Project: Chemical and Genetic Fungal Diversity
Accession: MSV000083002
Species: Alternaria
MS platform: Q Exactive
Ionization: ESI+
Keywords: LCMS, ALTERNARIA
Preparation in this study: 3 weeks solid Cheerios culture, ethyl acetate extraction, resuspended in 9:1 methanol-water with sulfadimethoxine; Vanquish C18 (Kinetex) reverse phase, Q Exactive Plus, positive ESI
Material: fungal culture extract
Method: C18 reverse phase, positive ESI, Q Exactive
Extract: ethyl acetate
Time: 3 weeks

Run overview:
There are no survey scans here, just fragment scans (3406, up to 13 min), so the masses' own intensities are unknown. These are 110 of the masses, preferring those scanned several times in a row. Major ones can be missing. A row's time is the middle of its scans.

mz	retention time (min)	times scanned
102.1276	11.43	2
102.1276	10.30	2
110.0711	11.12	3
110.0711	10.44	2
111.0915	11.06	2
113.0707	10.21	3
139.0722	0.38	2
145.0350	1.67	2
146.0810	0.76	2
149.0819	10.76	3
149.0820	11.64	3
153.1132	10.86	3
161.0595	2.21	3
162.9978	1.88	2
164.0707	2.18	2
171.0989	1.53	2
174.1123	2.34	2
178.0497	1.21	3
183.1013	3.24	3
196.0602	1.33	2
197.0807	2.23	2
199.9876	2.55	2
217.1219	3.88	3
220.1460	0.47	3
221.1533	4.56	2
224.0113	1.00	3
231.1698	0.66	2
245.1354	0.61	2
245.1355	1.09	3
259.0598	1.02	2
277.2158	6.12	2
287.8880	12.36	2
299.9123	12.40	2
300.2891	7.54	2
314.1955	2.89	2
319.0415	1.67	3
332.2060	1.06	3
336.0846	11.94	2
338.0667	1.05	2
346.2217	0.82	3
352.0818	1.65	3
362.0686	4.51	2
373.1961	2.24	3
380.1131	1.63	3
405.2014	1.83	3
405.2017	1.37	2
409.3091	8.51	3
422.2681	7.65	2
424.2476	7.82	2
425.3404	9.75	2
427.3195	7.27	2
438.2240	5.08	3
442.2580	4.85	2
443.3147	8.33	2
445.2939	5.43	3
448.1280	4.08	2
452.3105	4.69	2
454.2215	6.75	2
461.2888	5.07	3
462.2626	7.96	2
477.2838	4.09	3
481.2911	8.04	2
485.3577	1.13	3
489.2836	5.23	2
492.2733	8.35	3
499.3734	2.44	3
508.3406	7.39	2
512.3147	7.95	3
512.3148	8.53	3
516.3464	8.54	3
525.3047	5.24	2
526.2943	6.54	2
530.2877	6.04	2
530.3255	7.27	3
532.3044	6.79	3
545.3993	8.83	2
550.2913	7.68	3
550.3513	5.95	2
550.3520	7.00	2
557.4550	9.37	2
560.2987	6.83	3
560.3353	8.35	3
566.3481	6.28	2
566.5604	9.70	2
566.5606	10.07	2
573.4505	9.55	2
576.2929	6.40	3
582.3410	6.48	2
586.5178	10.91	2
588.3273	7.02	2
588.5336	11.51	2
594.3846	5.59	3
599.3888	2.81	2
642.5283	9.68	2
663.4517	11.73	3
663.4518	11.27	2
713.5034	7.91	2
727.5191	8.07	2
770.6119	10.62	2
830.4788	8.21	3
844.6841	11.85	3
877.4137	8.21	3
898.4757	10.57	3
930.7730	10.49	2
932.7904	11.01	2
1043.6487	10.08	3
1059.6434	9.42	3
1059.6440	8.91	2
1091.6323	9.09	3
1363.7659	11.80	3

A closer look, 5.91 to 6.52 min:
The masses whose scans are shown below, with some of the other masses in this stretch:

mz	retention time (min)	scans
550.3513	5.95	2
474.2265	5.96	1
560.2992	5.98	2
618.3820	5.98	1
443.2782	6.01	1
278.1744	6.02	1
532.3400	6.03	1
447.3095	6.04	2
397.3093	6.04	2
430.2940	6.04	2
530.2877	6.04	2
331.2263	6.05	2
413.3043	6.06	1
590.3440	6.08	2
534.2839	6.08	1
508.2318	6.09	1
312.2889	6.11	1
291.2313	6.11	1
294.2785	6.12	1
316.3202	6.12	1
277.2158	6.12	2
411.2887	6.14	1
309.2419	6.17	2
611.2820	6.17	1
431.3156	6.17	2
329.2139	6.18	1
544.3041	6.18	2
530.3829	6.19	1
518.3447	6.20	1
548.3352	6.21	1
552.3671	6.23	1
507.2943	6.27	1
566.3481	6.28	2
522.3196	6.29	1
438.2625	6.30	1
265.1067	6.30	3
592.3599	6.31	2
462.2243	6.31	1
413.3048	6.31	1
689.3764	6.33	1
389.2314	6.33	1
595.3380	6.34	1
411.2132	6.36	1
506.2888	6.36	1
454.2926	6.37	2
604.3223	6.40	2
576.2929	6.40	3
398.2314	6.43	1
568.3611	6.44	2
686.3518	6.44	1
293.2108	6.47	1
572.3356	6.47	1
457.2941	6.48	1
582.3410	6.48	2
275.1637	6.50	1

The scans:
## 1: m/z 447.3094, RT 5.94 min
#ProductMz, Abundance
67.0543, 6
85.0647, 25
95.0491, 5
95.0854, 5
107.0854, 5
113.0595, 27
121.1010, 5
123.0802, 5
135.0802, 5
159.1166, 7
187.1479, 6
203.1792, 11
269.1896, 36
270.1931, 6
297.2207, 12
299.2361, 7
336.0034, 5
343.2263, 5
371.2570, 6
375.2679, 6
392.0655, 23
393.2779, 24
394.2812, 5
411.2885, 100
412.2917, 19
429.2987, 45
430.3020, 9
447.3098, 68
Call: The ion is C27H43O5+. (p = 1.00).
Peak formulas, by exact mass:
  67.0543 = C5H7+
  85.0647 = C5H9O+
  95.0491 = C6H7O+
  95.0854 = C7H11+
  107.0854 = C8H11+
  113.0595 = C6H9O2+
  123.0802 = C8H11O+
  135.0802 = C9H11O+
  159.1166 = C12H15+
  187.1479 = C14H19+
  203.1792 = C15H23+
  269.1896 = C19H25O+
  297.2207 = C21H29O+
  299.2361 = C21H31O+
  343.2263 = C22H31O3+
  371.2570 = C24H35O3+
  375.2679 = C27H35O+
  393.2779 = C27H37O2+
  411.2885 = C27H39O3+
  429.2987 = C27H41O4+
  447.3098 = C27H43O5+ (precursor)

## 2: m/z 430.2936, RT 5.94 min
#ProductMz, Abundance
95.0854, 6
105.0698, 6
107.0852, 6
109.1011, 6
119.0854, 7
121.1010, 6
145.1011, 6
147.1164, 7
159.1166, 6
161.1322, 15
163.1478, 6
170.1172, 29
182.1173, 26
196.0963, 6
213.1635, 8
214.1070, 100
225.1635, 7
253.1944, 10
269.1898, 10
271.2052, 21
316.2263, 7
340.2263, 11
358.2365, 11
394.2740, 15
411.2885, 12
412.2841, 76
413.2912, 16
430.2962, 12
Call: Level 3: C26H39NO4 | [M+H]+ | CCC(C)c1c(O)c(C(=O)C2C3C(C)CC(C)CC3C=CC2C2(C)OC2C)c(O)n1C or isomer.
Peak formulas, by exact mass:
  95.0854 = C7H11+
  105.0698 = C8H9+
  107.0852 = C8H11+
  109.1011 = C8H13+
  119.0854 = C9H11+
  145.1011 = C11H13+
  147.1164 = C11H15+
  159.1166 = C12H15+
  161.1322 = C12H17+
  163.1478 = C12H19+
  170.1172 = C9H16NO2+
  182.1173 = C10H16NO2+
  196.0963 = C10H14NO3+
  213.1635 = C16H21+
  214.1070 = C10H16NO4+
  225.1635 = C17H21+
  316.2263 = C20H30NO2+
  340.2263 = C22H30NO2+
  358.2365 = C22H32NO3+
  394.2740 = C26H36NO2+
  412.2841 = C26H38NO3+
  430.2962 = C26H40NO4+ (precursor)

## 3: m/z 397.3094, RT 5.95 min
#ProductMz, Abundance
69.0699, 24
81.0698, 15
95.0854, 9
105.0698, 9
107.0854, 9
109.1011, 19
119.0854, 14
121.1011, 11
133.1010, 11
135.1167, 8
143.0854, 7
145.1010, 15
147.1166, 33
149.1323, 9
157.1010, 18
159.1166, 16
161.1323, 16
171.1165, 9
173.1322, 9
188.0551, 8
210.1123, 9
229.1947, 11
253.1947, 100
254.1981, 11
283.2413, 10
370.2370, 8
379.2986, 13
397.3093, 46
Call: The ion is C27H41O2+. (p = 1.00).
Peak formulas, by exact mass:
  69.0699 = C5H9+
  81.0698 = C6H9+
  95.0854 = C7H11+
  105.0698 = C8H9+
  107.0854 = C8H11+
  109.1011 = C8H13+
  119.0854 = C9H11+
  133.1010 = C10H13+
  135.1167 = C10H15+
  143.0854 = C11H11+
  145.1010 = C11H13+
  147.1166 = C11H15+
  149.1323 = C11H17+
  157.1010 = C12H13+
  159.1166 = C12H15+
  161.1323 = C12H17+
  171.1165 = C13H15+
  173.1322 = C13H17+
  229.1947 = C17H25+
  253.1947 = C19H25+
  283.2413 = C21H31+
  379.2986 = C27H39O+
  397.3093 = C27H41O2+ (precursor)

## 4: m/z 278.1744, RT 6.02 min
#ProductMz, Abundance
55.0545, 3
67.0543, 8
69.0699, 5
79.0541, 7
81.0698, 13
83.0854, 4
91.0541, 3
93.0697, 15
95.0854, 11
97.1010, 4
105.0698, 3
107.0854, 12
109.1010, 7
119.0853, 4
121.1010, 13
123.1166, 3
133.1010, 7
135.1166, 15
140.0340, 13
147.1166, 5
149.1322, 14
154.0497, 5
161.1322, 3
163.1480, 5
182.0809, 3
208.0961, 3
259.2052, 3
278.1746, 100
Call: Ion C16H24NO3+, likely [M+H]+ of C16H23NO3; structure open. (p = 0.96).
Peak formulas, by exact mass:
  55.0545 = C4H7+
  67.0543 = C5H7+
  69.0699 = C5H9+
  79.0541 = C6H7+
  81.0698 = C6H9+
  83.0854 = C6H11+
  91.0541 = C7H7+
  93.0697 = C7H9+
  95.0854 = C7H11+
  97.1010 = C7H13+
  105.0698 = C8H9+
  107.0854 = C8H11+
  109.1010 = C8H13+
  119.0853 = C9H11+
  123.1166 = C9H15+
  133.1010 = C10H13+
  135.1166 = C10H15+
  140.0340 = C6H6NO3+
  147.1166 = C11H15+
  149.1322 = C11H17+
  154.0497 = C7H8NO3+
  161.1322 = C12H17+
  163.1480 = C12H19+
  182.0809 = C9H12NO3+
  208.0961 = C11H14NO3+
  278.1746 = C16H24NO3+ (precursor)
Chance of each structure for C16H23NO3 [M+H]+:
  Cordypyridone B, C=CC1(C)CC(C)CC(C)C1c1c(O)ccn(O)c1=O (17%)
  CC1CC(C)C2c3c(ccn(O)c3=O)OC(C)C2(C)C1 (8%)
  Asperpyridone A, COn1ccc2c(c1=O)C1C(C)CC(C)CC1C(C)O2 (4%)
  Hypocrellutin A, CC1CC(C)C2c3c(ccn(O)c3=O)OC(C)(C1)C2C (4%)
  Methyl pyridoxatin, C=CC1CC(C)CC(C)C1c1c(O)ccn(OC)c1=O (3%)
  something else (64%)

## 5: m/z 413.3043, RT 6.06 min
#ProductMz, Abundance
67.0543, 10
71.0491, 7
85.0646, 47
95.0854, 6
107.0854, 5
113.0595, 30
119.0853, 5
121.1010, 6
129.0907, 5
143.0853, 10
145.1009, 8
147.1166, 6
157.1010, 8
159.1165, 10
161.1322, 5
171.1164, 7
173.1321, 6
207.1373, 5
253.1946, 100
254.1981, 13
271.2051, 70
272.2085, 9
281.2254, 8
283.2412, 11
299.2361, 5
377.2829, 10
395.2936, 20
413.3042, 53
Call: The ion is C27H41O3+. (p = 0.99).
Peak formulas, by exact mass:
  67.0543 = C5H7+
  71.0491 = C4H7O+
  85.0646 = C5H9O+
  95.0854 = C7H11+
  107.0854 = C8H11+
  113.0595 = C6H9O2+
  119.0853 = C9H11+
  129.0907 = C7H13O2+
  143.0853 = C11H11+
  145.1009 = C11H13+
  147.1166 = C11H15+
  157.1010 = C12H13+
  159.1165 = C12H15+
  161.1322 = C12H17+
  171.1164 = C13H15+
  173.1321 = C13H17+
  207.1373 = C13H19O2+
  253.1946 = C19H25+
  271.2051 = C19H27O+
  281.2254 = C21H29+
  283.2412 = C21H31+
  299.2361 = C21H31O+
  377.2829 = C27H37O+
  395.2936 = C27H39O2+
  413.3042 = C27H41O3+ (precursor)

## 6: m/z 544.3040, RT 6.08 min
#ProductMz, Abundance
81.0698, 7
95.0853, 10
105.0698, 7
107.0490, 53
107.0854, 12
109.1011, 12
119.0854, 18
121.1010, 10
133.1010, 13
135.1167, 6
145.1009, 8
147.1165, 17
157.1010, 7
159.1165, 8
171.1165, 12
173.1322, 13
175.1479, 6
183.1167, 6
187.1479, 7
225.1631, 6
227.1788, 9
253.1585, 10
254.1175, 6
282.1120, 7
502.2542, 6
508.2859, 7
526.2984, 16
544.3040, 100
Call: The ion is C34H42NO5+. (p = 0.98).
Peak formulas, by exact mass:
  81.0698 = C6H9+
  95.0853 = C7H11+
  105.0698 = C8H9+
  107.0490 = C7H7O+
  107.0854 = C8H11+
  109.1011 = C8H13+
  119.0854 = C9H11+
  133.1010 = C10H13+
  135.1167 = C10H15+
  145.1009 = C11H13+
  147.1165 = C11H15+
  157.1010 = C12H13+
  159.1165 = C12H15+
  171.1165 = C13H15+
  173.1322 = C13H17+
  175.1479 = C13H19+
  183.1167 = C14H15+
  187.1479 = C14H19+
  225.1631 = C17H21+
  227.1788 = C17H23+
  253.1585 = C18H21O+
  254.1175 = C16H16NO2+
  282.1120 = C17H16NO3+
  544.3040 = C34H42NO5+ (precursor)

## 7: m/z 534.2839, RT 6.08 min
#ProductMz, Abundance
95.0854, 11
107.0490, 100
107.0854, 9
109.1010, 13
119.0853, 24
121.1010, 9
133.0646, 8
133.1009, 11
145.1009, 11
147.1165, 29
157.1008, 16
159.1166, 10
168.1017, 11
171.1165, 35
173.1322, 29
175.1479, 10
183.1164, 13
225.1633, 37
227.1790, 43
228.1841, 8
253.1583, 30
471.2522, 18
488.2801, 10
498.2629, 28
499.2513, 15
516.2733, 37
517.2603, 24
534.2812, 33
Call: The ion is C32H40NO6+. (p = 1.00).
Peak formulas, by exact mass:
  95.0854 = C7H11+
  107.0490 = C7H7O+
  107.0854 = C8H11+
  109.1010 = C8H13+
  119.0853 = C9H11+
  133.0646 = C9H9O+
  133.1009 = C10H13+
  145.1009 = C11H13+
  147.1165 = C11H15+
  157.1008 = C12H13+
  159.1166 = C12H15+
  168.1017 = C9H14NO2+
  171.1165 = C13H15+
  173.1322 = C13H17+
  175.1479 = C13H19+
  183.1164 = C14H15+
  225.1633 = C17H21+
  227.1790 = C17H23+
  253.1583 = C18H21O+
  471.2522 = C31H35O4+
  488.2801 = C31H38NO4+
  498.2629 = C32H36NO4+
  516.2733 = C32H38NO5+
  534.2812 = C32H40NO6+ (precursor)

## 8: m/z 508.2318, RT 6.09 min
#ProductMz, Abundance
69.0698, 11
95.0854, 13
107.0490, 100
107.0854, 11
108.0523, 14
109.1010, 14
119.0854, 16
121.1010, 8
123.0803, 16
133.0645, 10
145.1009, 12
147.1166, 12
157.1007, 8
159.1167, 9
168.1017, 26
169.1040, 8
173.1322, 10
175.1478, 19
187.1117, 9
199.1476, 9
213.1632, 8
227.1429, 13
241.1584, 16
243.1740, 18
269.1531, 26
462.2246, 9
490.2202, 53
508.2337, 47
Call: Best ion formula, uncertain: C29H34NO7+. (p = 0.81).
Peak formulas, by exact mass:
  69.0698 = C5H9+
  95.0854 = C7H11+
  107.0490 = C7H7O+
  107.0854 = C8H11+
  109.1010 = C8H13+
  119.0854 = C9H11+
  123.0803 = C8H11O+
  133.0645 = C9H9O+
  145.1009 = C11H13+
  147.1166 = C11H15+
  157.1007 = C12H13+
  159.1167 = C12H15+
  168.1017 = C9H14NO2+
  173.1322 = C13H17+
  175.1478 = C13H19+
  187.1117 = C13H15O+
  199.1476 = C15H19+
  213.1632 = C16H21+
  227.1429 = C16H19O+
  241.1584 = C17H21O+
  243.1740 = C17H23O+
  269.1531 = C18H21O2+
  490.2202 = C29H32NO6+
  508.2337 = C29H34NO7+ (precursor)

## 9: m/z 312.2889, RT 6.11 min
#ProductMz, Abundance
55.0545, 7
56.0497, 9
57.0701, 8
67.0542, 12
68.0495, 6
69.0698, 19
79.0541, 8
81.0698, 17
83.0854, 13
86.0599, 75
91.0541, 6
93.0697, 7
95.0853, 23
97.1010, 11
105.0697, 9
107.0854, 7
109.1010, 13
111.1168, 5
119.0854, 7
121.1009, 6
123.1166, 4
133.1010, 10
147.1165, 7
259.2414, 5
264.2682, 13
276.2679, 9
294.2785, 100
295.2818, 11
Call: A weak lead: SPB 19:2;O2, C19H37NO2, [M+H]+. (p = 0.88).
Peak formulas, by exact mass:
  55.0545 = C4H7+
  56.0497 = C3H6N+
  57.0701 = C4H9+
  67.0542 = C5H7+
  68.0495 = C4H6N+
  69.0698 = C5H9+
  79.0541 = C6H7+
  81.0698 = C6H9+
  83.0854 = C6H11+
  86.0599 = C4H8NO+
  91.0541 = C7H7+
  93.0697 = C7H9+
  95.0853 = C7H11+
  97.1010 = C7H13+
  105.0697 = C8H9+
  107.0854 = C8H11+
  109.1010 = C8H13+
  111.1168 = C8H15+
  119.0854 = C9H11+
  123.1166 = C9H15+
  133.1010 = C10H13+
  147.1165 = C11H15+
  259.2414 = C19H31+
  264.2682 = C18H34N+
  276.2679 = C19H34N+
  294.2785 = C19H36NO+

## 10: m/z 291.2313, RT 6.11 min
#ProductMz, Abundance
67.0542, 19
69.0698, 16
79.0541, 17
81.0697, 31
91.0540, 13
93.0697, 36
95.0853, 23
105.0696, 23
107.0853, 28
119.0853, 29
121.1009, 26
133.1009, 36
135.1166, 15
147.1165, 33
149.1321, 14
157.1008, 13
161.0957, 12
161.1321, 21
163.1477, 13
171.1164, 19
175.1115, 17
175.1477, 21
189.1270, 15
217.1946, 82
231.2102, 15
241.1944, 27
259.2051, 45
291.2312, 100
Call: The ion is C19H31O2+. (p = 1.00).
Peak formulas, by exact mass:
  67.0542 = C5H7+
  69.0698 = C5H9+
  79.0541 = C6H7+
  81.0697 = C6H9+
  91.0540 = C7H7+
  93.0697 = C7H9+
  95.0853 = C7H11+
  105.0696 = C8H9+
  107.0853 = C8H11+
  119.0853 = C9H11+
  133.1009 = C10H13+
  135.1166 = C10H15+
  147.1165 = C11H15+
  149.1321 = C11H17+
  157.1008 = C12H13+
  161.0957 = C11H13O+
  161.1321 = C12H17+
  163.1477 = C12H19+
  175.1115 = C12H15O+
  175.1477 = C13H19+
  189.1270 = C13H17O+
  217.1946 = C16H25+
  231.2102 = C17H27+
  241.1944 = C18H25+
  259.2051 = C18H27O+
  291.2312 = C19H31O2+ (precursor)

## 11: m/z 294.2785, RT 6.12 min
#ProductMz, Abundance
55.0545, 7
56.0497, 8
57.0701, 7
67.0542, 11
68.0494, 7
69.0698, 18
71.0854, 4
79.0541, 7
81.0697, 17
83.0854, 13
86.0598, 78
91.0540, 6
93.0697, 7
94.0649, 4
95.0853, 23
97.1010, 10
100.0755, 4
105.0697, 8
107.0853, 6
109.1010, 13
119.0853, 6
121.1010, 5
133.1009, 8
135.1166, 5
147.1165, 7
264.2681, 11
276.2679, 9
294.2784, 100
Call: Comes out with scan 9, and together they fit one molecule, C19H37NO2, as [M+H]+ there and [M+H-H2O]+ here. The ion is then C19H36NO+.
Peak formulas, by exact mass:
  55.0545 = C4H7+
  56.0497 = C3H6N+
  57.0701 = C4H9+
  67.0542 = C5H7+
  68.0494 = C4H6N+
  69.0698 = C5H9+
  71.0854 = C5H11+
  79.0541 = C6H7+
  81.0697 = C6H9+
  83.0854 = C6H11+
  86.0598 = C4H8NO+
  91.0540 = C7H7+
  93.0697 = C7H9+
  94.0649 = C6H8N+
  95.0853 = C7H11+
  97.1010 = C7H13+
  100.0755 = C5H10NO+
  105.0697 = C8H9+
  107.0853 = C8H11+
  109.1010 = C8H13+
  119.0853 = C9H11+
  133.1009 = C10H13+
  135.1166 = C10H15+
  147.1165 = C11H15+
  264.2681 = C18H34N+
  276.2679 = C19H34N+
  294.2784 = C19H36NO+ (precursor)

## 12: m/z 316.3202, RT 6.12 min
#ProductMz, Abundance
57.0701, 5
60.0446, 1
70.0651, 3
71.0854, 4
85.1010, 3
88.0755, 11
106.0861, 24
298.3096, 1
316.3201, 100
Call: The ion is C19H42NO2+. (p = 1.00).
Peak formulas, by exact mass:
  57.0701 = C4H9+
  71.0854 = C5H11+
  85.1010 = C6H13+
  316.3201 = C19H42NO2+ (precursor)

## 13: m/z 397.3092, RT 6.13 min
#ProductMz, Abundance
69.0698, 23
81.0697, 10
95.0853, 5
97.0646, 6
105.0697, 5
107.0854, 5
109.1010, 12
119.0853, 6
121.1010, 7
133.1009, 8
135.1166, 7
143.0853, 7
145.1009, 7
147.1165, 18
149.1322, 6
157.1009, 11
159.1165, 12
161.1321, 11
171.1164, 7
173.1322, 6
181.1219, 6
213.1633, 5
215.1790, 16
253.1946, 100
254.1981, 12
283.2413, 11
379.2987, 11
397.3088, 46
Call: The ion is C27H41O2+. (p = 1.00).
Peak formulas, by exact mass:
  69.0698 = C5H9+
  81.0697 = C6H9+
  95.0853 = C7H11+
  97.0646 = C6H9O+
  105.0697 = C8H9+
  107.0854 = C8H11+
  109.1010 = C8H13+
  119.0853 = C9H11+
  133.1009 = C10H13+
  135.1166 = C10H15+
  143.0853 = C11H11+
  145.1009 = C11H13+
  147.1165 = C11H15+
  149.1322 = C11H17+
  157.1009 = C12H13+
  159.1165 = C12H15+
  161.1321 = C12H17+
  171.1164 = C13H15+
  173.1322 = C13H17+
  181.1219 = C11H17O2+
  213.1633 = C16H21+
  215.1790 = C16H23+
  253.1946 = C19H25+
  283.2413 = C21H31+
  379.2987 = C27H39O+
  397.3088 = C27H41O2+ (precursor)

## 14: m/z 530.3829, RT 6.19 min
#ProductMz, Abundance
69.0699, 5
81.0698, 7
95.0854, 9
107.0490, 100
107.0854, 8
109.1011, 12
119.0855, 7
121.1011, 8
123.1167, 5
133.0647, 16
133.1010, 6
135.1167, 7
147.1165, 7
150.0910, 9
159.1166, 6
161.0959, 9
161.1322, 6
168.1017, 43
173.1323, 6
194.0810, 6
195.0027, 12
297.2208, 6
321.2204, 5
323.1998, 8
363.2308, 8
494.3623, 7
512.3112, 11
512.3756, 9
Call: The ion is C32H52NO5+. (p = 0.99).
Peak formulas, by exact mass:
  69.0699 = C5H9+
  81.0698 = C6H9+
  95.0854 = C7H11+
  107.0490 = C7H7O+
  107.0854 = C8H11+
  109.1011 = C8H13+
  119.0855 = C9H11+
  123.1167 = C9H15+
  133.0647 = C9H9O+
  133.1010 = C10H13+
  135.1167 = C10H15+
  147.1165 = C11H15+
  150.0910 = C9H12NO+
  159.1166 = C12H15+
  161.0959 = C11H13O+
  161.1322 = C12H17+
  168.1017 = C9H14NO2+
  173.1323 = C13H17+
  194.0810 = C10H12NO3+
  297.2208 = C21H29O+
  494.3623 = C32H48NO3+

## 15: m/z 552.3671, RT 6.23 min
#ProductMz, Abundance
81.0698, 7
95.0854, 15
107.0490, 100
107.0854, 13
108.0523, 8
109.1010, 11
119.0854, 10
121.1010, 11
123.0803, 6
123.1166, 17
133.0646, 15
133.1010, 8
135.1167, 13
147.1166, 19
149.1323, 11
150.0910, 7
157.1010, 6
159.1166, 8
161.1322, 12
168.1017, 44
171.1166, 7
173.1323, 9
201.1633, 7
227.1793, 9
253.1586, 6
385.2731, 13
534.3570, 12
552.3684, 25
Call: Best ion formula, uncertain: C32H51NNaO5+. Another ion of the same compound would help confirm this. (p = 0.87).
Peak formulas, by exact mass:
  81.0698 = C6H9+
  95.0854 = C7H11+
  107.0490 = C7H7O+
  107.0854 = C8H11+
  109.1010 = C8H13+
  119.0854 = C9H11+
  123.0803 = C8H11O+
  123.1166 = C9H15+
  133.0646 = C9H9O+
  133.1010 = C10H13+
  135.1167 = C10H15+
  147.1166 = C11H15+
  149.1323 = C11H17+
  150.0910 = C9H12NO+
  157.1010 = C12H13+
  159.1166 = C12H15+
  161.1322 = C12H17+
  168.1017 = C9H14NO2+
  171.1166 = C13H15+
  173.1323 = C13H17+
  201.1633 = C15H21+
  227.1793 = C17H23+
  253.1586 = C18H21O+
  385.2731 = C25H37O3+
  552.3684 = C32H51NNaO5+ (precursor)

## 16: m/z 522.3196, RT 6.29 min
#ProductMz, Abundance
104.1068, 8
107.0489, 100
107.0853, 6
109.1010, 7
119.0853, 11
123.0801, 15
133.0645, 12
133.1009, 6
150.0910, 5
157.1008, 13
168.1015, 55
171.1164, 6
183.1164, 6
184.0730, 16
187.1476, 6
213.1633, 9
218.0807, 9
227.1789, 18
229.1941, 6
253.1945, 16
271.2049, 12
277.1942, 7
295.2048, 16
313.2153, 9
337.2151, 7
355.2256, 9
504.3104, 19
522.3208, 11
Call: The ion is C32H44NO5+. (p = 0.93).
Peak formulas, by exact mass:
  104.1068 = C5H14NO+
  107.0489 = C7H7O+
  107.0853 = C8H11+
  109.1010 = C8H13+
  119.0853 = C9H11+
  123.0801 = C8H11O+
  133.0645 = C9H9O+
  133.1009 = C10H13+
  150.0910 = C9H12NO+
  157.1008 = C12H13+
  168.1015 = C9H14NO2+
  171.1164 = C13H15+
  183.1164 = C14H15+
  187.1476 = C14H19+
  213.1633 = C16H21+
  218.0807 = C12H12NO3+
  227.1789 = C17H23+
  229.1941 = C17H25+
  253.1945 = C19H25+
  271.2049 = C19H27O+
  277.1942 = C21H25+
  295.2048 = C21H27O+
  313.2153 = C21H29O2+
  337.2151 = C23H29O2+
  355.2256 = C23H31O3+
  504.3104 = C32H42NO4+
  522.3208 = C32H44NO5+ (precursor)

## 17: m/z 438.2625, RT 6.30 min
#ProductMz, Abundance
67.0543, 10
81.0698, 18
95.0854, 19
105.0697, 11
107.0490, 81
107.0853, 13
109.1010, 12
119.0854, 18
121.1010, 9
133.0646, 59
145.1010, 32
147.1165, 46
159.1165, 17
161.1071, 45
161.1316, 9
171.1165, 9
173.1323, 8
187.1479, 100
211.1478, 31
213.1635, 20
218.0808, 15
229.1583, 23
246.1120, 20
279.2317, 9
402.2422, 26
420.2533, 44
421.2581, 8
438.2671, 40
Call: The ion is C27H36NO4+. (p = 0.98).
Peak formulas, by exact mass:
  67.0543 = C5H7+
  81.0698 = C6H9+
  95.0854 = C7H11+
  105.0697 = C8H9+
  107.0490 = C7H7O+
  107.0853 = C8H11+
  109.1010 = C8H13+
  119.0854 = C9H11+
  133.0646 = C9H9O+
  145.1010 = C11H13+
  147.1165 = C11H15+
  159.1165 = C12H15+
  161.1316 = C12H17+
  171.1165 = C13H15+
  173.1323 = C13H17+
  187.1479 = C14H19+
  211.1478 = C16H19+
  213.1635 = C16H21+
  218.0808 = C12H12NO3+
  229.1583 = C16H21O+
  246.1120 = C14H16NO3+
  279.2317 = C18H31O2+
  402.2422 = C27H32NO2+
  420.2533 = C27H34NO3+
  438.2671 = C27H36NO4+ (precursor)

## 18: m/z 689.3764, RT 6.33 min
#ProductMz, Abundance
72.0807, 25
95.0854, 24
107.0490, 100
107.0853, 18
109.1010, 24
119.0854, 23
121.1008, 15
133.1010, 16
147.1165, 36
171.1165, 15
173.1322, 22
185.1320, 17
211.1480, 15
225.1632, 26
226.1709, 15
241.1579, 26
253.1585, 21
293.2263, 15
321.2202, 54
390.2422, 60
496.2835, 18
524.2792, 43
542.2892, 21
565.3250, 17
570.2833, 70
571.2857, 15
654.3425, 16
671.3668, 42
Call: Precursor loses H2O to 671.3668. Formula candidates: C41H51F2N2O5+ 0.87. If right, neutral C41H50F2N2O5, [M+H]+. If C41H51F2N2O5+: fragment formulas: 671.3668 C41H49F2N2O4+, 565.3250 C39H43F2O+, 542.2892 C34H40NO5+, 321.2202 C23H29O+, 241.1579 C17H21O+, 225.1632 C17H21+, 185.1320 C14H17+, 173.1322 C13H17+, 171.1165 C13H15+, 147.1165 C11H15+, 133.1010 C10H13+, 119.0854 C9H11+, 109.1010 C8H13+, 107.0853 C8H11+, 107.0490 C7H7O+, 95.0854 C7H11+, 72.0807 C4H10N+.

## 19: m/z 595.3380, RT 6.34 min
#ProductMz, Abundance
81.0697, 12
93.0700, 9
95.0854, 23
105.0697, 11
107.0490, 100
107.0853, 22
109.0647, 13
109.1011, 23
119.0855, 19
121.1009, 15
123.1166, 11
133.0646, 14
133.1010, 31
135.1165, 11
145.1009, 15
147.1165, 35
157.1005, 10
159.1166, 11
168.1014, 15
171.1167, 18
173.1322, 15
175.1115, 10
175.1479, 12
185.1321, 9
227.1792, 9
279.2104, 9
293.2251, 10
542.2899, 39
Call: Small ions: 173.1322 C13H17+, 171.1167 C13H15+, 159.1166 C12H15+, 157.1005 C12H13+, 147.1165 C11H15+, 145.1009 C11H13+, 135.1165 C10H15+, 133.1010 C10H13+, 123.1166 C9H15+, 119.0855 C9H11+, 109.1011 C8H13+, 109.0647 C7H9O+, 107.0853 C8H11+, 107.0490 C7H7O+, 105.0697 C8H9+, 95.0854 C7H11+, 93.0700 C7H9+, 81.0697 C6H9+.

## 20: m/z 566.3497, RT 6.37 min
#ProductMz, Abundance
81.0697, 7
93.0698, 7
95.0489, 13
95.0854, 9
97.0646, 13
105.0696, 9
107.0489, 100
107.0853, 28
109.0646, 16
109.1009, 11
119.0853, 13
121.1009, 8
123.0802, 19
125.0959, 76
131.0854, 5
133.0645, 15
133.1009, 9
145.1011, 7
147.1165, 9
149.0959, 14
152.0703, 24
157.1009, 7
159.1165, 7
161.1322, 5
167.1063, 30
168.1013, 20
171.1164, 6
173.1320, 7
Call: Best ion formula, uncertain: C34H48NO6+. (p = 0.76).
Peak formulas, by exact mass:
  81.0697 = C6H9+
  93.0698 = C7H9+
  95.0489 = C6H7O+
  95.0854 = C7H11+
  97.0646 = C6H9O+
  105.0696 = C8H9+
  107.0489 = C7H7O+
  107.0853 = C8H11+
  109.0646 = C7H9O+
  109.1009 = C8H13+
  119.0853 = C9H11+
  123.0802 = C8H11O+
  125.0959 = C8H13O+
  131.0854 = C10H11+
  133.0645 = C9H9O+
  133.1009 = C10H13+
  145.1011 = C11H13+
  147.1165 = C11H15+
  149.0959 = C10H13O+
  152.0703 = C8H10NO2+
  157.1009 = C12H13+
  159.1165 = C12H15+
  161.1322 = C12H17+
  167.1063 = C10H15O2+
  168.1013 = C9H14NO2+
  171.1164 = C13H15+
  173.1320 = C13H17+

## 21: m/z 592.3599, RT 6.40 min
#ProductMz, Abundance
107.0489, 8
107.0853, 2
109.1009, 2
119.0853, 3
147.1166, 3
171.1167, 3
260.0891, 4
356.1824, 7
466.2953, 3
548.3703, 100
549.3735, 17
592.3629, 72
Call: Best ion formula, uncertain: C34H51NNaO6+. A better scan would help confirm this. (p = 0.82).
Peak formulas, by exact mass:
  107.0489 = C7H7O+
  356.1824 = C19H27NNaO4+
  548.3703 = C33H51NNaO4+
  592.3629 = C34H51NNaO6+ (precursor)

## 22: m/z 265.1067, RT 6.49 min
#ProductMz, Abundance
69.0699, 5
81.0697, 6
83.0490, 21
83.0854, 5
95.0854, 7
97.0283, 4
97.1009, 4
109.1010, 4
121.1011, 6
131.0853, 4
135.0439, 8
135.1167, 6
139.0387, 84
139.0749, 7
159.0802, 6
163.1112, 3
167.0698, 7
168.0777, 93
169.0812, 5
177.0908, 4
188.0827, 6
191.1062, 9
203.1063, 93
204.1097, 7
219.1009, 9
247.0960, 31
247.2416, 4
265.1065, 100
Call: The ion is C14H17O5+. (p = 1.00).
Peak formulas, by exact mass:
  69.0699 = C5H9+
  81.0697 = C6H9+
  83.0490 = C5H7O+
  83.0854 = C6H11+
  95.0854 = C7H11+
  97.1009 = C7H13+
  109.1010 = C8H13+
  131.0853 = C10H11+
  135.0439 = C8H7O2+
  135.1167 = C10H15+
  139.0387 = C7H7O3+
  139.0749 = C8H11O2+
  159.0802 = C11H11O+
  167.0698 = C9H11O3+
  168.0777 = C9H12O3+•
  177.0908 = C11H13O2+
  191.1062 = C12H15O2+
  203.1063 = C13H15O2+
  219.1009 = C13H15O3+
  247.0960 = C14H15O4+
  265.1065 = C14H17O5+ (precursor)

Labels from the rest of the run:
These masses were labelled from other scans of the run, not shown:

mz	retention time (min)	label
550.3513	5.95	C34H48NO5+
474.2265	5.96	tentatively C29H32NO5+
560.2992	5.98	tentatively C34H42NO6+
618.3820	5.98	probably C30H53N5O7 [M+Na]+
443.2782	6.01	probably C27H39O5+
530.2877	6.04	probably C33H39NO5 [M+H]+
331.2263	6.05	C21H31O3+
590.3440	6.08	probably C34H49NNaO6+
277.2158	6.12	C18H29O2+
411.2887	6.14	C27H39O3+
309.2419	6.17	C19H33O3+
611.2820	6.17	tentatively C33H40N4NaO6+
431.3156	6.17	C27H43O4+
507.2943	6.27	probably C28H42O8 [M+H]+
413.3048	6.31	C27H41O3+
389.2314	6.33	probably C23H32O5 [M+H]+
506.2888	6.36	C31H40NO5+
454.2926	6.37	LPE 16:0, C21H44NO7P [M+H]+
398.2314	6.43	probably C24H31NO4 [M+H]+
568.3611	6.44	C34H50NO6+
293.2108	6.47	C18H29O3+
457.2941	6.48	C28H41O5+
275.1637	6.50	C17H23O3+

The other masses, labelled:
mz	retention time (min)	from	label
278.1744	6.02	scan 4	probably C16H23NO3 [M+H]+
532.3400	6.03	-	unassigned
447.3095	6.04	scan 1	C27H43O5+
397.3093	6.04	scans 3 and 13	C27H41O2+
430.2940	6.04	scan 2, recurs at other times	tentatively CCC(C)c1c(O)c(C(=O)C2C3C(C)CC(C)CC3C=CC2C2(C)OC2C)c(O)n1C or an isomer, C26H39NO4 [M+H]+ (perhaps background, or a peak's tail)
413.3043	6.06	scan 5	C27H41O3+
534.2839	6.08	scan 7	C32H40NO6+
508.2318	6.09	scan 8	tentatively C29H34NO7+
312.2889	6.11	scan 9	tentatively SPB 19:2;O2, C19H37NO2 [M+H]+
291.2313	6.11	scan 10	C19H31O2+
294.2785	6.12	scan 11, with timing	probably [M+H-H2O]+ of the molecule that gives 312.2889 (tentatively SPB 19:2;O2)
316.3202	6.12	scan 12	C19H42NO2+
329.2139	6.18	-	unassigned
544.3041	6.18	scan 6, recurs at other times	C34H42NO5+ (perhaps background, or a peak's tail)
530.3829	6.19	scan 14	C32H52NO5+
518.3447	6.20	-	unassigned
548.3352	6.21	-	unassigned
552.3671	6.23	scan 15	tentatively C32H51NNaO5+
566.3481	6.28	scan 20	tentatively C34H48NO6+
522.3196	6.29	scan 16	C32H44NO5+
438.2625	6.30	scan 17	C27H36NO4+
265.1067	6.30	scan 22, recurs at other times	C14H17O5+ (perhaps background, or a peak's tail)
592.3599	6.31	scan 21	tentatively C34H51NNaO6+
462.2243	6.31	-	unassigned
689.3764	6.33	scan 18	unassigned
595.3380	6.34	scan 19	unassigned
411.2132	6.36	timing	probably [M+Na]+ of the molecule that gives 389.2314 (C23H32O5)
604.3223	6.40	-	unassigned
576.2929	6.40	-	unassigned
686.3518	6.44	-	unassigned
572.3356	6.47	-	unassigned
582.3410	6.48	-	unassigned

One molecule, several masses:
- At 6.11 min, 2 masses probably come from one molecule, tentatively SPB 19:2;O2 (C19H37NO2): 312.2889 [M+H]+ and 294.2785 [M+H-H2O]+.
- At 6.33 min, 2 masses probably come from one molecule, C23H32O5: 389.2314 [M+H]+ and 411.2132 [M+Na]+.